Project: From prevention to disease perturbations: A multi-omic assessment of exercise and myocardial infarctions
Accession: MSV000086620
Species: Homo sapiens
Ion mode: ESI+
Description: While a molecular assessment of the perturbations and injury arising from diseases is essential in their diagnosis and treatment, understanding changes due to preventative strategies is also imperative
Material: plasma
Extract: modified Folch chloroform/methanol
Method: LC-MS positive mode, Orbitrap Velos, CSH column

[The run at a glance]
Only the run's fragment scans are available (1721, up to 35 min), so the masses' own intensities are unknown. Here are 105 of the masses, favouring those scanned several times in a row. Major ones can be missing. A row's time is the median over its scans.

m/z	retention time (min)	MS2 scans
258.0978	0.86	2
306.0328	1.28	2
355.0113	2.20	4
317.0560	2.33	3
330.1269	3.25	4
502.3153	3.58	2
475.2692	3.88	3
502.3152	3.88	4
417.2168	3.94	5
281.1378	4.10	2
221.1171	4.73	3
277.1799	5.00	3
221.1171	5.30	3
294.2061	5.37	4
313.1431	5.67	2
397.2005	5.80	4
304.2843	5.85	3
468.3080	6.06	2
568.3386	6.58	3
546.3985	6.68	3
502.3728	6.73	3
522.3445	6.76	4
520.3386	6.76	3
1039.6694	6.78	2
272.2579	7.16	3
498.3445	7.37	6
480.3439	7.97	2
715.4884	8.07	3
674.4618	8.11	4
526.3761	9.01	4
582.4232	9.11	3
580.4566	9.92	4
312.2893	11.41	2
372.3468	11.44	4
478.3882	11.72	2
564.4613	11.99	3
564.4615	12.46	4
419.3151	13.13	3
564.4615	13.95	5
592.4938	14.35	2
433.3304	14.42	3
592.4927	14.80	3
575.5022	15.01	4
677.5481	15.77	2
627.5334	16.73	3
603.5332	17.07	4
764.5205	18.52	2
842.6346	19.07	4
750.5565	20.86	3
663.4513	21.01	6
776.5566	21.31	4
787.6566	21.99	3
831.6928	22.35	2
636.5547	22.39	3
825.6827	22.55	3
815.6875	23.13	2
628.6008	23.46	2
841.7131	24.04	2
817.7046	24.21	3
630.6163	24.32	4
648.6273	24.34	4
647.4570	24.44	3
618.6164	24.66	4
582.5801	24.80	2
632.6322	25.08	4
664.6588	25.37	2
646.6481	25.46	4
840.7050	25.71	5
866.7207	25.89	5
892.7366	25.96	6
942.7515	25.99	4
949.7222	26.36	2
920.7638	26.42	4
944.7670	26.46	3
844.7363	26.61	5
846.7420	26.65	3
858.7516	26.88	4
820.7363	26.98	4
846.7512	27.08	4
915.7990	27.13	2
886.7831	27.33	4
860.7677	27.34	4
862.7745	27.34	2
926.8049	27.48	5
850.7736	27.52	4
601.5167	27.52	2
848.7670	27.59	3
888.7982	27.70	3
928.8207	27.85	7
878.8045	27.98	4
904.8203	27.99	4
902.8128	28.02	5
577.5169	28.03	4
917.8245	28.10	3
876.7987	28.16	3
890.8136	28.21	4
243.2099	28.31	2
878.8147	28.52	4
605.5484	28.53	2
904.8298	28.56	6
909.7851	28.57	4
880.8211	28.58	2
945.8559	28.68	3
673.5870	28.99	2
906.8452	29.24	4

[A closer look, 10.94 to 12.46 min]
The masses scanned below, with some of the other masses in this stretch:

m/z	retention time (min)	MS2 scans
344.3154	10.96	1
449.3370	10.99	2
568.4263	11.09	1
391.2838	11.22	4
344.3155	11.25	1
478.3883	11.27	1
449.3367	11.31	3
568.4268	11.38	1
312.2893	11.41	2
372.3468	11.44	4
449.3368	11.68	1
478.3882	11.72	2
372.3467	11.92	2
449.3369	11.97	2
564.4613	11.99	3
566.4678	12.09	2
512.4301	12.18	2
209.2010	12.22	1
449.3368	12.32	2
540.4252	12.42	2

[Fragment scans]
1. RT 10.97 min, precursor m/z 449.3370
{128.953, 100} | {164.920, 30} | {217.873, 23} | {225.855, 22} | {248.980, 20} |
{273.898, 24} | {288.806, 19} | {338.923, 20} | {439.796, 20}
Ion formula probably C26H45N2O4+. This scan alone may not settle the call.

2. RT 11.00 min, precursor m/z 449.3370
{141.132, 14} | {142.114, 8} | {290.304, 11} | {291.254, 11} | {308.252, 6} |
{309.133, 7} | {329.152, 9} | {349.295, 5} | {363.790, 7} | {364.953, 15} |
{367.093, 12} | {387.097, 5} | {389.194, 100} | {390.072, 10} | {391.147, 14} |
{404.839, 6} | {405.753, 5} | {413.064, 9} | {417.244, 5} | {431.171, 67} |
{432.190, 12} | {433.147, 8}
Ion formula probably C26H45N2O4+. This scan alone may not settle the call. Some main peaks are unassigned, so the spectrum may be mixed.

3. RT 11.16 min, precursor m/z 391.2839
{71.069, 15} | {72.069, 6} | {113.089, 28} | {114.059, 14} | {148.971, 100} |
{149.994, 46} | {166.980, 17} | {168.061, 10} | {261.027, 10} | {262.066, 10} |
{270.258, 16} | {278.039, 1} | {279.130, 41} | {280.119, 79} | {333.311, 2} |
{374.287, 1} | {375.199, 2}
Ion formula probably C24H39O4+. This scan alone may not settle the call. Some main peaks are unassigned, so the spectrum may be mixed.

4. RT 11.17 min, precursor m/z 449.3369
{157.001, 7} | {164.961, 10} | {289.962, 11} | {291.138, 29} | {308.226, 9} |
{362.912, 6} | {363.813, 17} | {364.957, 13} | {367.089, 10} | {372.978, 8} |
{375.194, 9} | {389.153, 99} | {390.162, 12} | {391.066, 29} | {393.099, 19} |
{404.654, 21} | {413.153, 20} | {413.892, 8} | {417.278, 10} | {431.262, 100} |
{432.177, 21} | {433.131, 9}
Ion formula probably C26H45N2O4+. This scan alone may not settle the call. Some main peaks are unassigned, so the spectrum may be mixed.

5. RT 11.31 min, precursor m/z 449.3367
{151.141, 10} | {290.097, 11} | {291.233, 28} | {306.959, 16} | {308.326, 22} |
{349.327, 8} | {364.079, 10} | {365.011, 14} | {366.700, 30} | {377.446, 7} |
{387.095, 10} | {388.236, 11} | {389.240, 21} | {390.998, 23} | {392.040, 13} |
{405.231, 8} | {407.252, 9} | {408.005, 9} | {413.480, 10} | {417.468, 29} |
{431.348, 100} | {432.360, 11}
Ion formula probably C26H45N2O4+. This scan alone may not settle the call. Some main peaks are unassigned, so the spectrum may be mixed.

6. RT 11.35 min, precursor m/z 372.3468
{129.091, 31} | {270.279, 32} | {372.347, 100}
Composition C22H46NO3+; not identified further. This scan alone may not settle the call. Estimated probability 0.91.
Peak formulas, by exact mass: 372.347 C22H46NO3+ (precursor); 270.279 C17H36NO+; 129.091 C7H13O2+

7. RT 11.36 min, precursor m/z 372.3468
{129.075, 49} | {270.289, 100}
Ion formula probably C22H46NO3+. This scan alone may not settle the call. Some main peaks are unassigned, so the spectrum may be mixed.

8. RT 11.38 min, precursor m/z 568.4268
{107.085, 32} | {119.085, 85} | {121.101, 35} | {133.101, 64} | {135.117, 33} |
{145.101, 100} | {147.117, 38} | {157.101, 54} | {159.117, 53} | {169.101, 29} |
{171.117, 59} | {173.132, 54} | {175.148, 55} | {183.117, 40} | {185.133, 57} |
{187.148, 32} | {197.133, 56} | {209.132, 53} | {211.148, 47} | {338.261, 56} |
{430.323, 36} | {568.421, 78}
Candidate ion formulas, none certain: C36H59NO2P+, score 0.13. Small ions: 173.132 C13H17+, 171.117 C13H15+, 169.101 C13H13+, 159.117 C12H15+, 157.101 C12H13+, 147.117 C11H15+, 145.101 C11H13+, 135.117 C10H15+, 133.101 C10H13+, 121.101 C9H13+, 119.085 C9H11+, 107.085 C8H11+.

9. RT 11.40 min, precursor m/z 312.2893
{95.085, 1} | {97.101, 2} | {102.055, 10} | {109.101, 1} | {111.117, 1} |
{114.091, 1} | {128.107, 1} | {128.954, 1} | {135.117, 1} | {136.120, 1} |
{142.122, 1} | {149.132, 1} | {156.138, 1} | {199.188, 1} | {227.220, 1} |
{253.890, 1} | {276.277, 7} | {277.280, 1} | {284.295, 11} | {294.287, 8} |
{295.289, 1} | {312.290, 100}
Ion formula probably C19H38NO2+. Estimated probability 0.53.
Peak formulas, by exact mass: 312.290 C19H38NO2+ (precursor); 284.295 C18H38NO+; 156.138 C9H18NO+; 149.132 C11H17+; 142.122 C8H16NO+; 135.117 C10H15+; 128.107 C7H14NO+; 114.091 C6H12NO+; 111.117 C8H15+; 109.101 C8H13+; 102.055 C4H8NO2+; 97.101 C7H13+; 95.085 C7H11+

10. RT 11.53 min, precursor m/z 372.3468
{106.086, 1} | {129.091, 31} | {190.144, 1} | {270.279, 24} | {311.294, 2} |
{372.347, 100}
Ion formula probably C22H46NO3+. This scan alone may not settle the call. Estimated probability 0.77.
Peak formulas, by exact mass: 372.347 C22H46NO3+ (precursor); 311.294 C20H39O2+; 270.279 C17H36NO+; 129.091 C7H13O2+

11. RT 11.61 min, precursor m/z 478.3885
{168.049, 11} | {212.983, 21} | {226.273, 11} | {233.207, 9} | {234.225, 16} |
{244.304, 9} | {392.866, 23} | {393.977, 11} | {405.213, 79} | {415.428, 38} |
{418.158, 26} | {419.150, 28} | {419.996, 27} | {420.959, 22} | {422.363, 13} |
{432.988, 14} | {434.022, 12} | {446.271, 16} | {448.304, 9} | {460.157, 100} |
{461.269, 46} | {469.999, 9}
Ion formula probably C29H52NO4+. Some main peaks are unassigned, so the spectrum may be mixed.

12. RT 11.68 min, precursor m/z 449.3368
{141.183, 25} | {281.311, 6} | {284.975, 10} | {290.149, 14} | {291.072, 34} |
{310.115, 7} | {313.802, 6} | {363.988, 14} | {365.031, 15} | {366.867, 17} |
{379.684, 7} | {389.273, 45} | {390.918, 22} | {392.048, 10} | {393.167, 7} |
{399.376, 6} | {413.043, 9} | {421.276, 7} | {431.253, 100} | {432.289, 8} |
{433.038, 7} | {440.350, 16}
Ion formula probably C26H45N2O4+. This scan alone may not settle the call. Some main peaks are unassigned, so the spectrum may be mixed.

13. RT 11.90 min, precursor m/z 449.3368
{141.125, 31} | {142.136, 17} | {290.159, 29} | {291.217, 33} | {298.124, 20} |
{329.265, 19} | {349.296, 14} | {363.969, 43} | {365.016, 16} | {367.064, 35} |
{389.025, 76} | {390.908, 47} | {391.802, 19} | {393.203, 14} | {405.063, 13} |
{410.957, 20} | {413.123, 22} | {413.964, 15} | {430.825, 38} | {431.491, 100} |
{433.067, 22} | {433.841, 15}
Ion formula probably C26H45N2O4+. This scan alone may not settle the call. Some main peaks are unassigned, so the spectrum may be mixed.

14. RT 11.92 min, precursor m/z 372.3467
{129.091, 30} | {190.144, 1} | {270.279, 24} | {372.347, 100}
Ion formula probably C22H46NO3+. This scan alone may not settle the call. Estimated probability 0.79.
Peak formulas, by exact mass: 372.347 C22H46NO3+ (precursor); 270.279 C17H36NO+; 129.091 C7H13O2+

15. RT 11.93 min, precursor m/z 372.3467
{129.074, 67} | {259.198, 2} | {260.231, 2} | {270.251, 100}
Ion formula probably C22H46NO3+. This scan alone may not settle the call. Some main peaks are unassigned, so the spectrum may be mixed.

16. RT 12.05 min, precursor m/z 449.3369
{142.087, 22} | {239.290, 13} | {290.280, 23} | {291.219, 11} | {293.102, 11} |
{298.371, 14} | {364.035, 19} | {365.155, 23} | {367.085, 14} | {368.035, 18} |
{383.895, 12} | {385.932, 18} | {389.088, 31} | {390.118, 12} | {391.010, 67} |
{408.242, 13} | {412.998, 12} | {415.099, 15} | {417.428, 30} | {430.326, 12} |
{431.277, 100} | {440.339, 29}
Ion formula probably C26H45N2O4+. This scan alone may not settle the call. Some main peaks are unassigned, so the spectrum may be mixed.

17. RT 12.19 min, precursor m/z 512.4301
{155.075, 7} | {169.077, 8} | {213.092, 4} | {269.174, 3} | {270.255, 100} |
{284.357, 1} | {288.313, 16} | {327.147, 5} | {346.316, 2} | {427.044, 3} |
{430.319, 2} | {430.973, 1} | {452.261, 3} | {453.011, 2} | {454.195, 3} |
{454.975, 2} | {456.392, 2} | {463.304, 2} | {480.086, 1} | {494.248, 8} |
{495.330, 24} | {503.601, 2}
Candidate ion formulas, none certain: C30H58NO5+, score 0.18.

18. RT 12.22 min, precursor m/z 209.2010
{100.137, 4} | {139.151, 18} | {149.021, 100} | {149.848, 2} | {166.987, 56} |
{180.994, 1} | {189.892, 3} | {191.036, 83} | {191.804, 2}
Likely siloxane background ion. This scan alone may not settle the call. Estimated probability 0.93.

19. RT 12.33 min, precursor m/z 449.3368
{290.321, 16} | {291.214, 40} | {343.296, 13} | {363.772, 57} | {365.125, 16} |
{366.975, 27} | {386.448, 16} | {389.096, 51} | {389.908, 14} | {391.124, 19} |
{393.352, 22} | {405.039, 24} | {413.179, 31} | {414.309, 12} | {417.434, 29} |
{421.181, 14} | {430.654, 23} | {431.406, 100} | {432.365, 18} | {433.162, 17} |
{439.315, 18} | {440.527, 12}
Ion formula probably C26H45N2O4+. This scan alone may not settle the call. Some main peaks are unassigned, so the spectrum may be mixed.

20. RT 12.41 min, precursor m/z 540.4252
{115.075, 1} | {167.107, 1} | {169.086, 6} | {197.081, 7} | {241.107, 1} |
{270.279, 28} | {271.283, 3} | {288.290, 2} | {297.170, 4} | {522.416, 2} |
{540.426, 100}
Ion formula probably C31H58NO6+. This scan alone may not settle the call. Estimated probability 0.81.
Peak formulas, by exact mass: 540.426 C31H58NO6+ (precursor); 522.416 C31H56NO5+; 297.170 C16H25O5+; 288.290 C17H38NO2+; 270.279 C17H36NO+; 197.081 C10H13O4+; 169.086 C9H13O3+; 115.075 C6H11O2+

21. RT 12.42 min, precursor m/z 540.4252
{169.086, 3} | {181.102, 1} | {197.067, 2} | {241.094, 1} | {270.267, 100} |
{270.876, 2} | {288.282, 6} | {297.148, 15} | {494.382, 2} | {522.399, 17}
Composition C31H58NO6+; not identified further. This scan alone may not settle the call.

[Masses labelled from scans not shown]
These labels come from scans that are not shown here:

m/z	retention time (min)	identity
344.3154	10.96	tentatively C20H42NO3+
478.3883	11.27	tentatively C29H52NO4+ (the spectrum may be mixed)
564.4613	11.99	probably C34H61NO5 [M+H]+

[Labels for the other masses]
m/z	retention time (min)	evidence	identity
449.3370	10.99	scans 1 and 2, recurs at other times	tentatively C26H45N2O4+ (perhaps background, or a peak's tail)
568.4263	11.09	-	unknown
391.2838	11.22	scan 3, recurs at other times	tentatively C24H39O4+ (the spectrum may be mixed) (perhaps background, or a peak's tail)
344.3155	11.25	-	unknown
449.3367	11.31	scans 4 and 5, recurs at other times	tentatively C26H45N2O4+ (the spectrum may be mixed) (perhaps background, or a peak's tail)
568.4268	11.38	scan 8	unknown
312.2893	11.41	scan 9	tentatively C19H38NO2+
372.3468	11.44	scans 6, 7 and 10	probably C22H46NO3+
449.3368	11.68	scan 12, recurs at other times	tentatively C26H45N2O4+ (the spectrum may be mixed) (perhaps background, or a peak's tail)
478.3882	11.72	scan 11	tentatively C29H52NO4+ (the spectrum may be mixed)
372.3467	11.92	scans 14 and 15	tentatively C22H46NO3+
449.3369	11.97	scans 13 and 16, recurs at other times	tentatively C26H45N2O4+ (the spectrum may be mixed) (perhaps background, or a peak's tail)
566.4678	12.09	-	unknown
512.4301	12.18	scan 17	unknown
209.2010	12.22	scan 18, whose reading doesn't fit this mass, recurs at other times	unknown (perhaps background, or a peak's tail)
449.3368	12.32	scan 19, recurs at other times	tentatively C26H45N2O4+ (the spectrum may be mixed) (perhaps background, or a peak's tail)
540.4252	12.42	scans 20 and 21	tentatively C31H58NO6+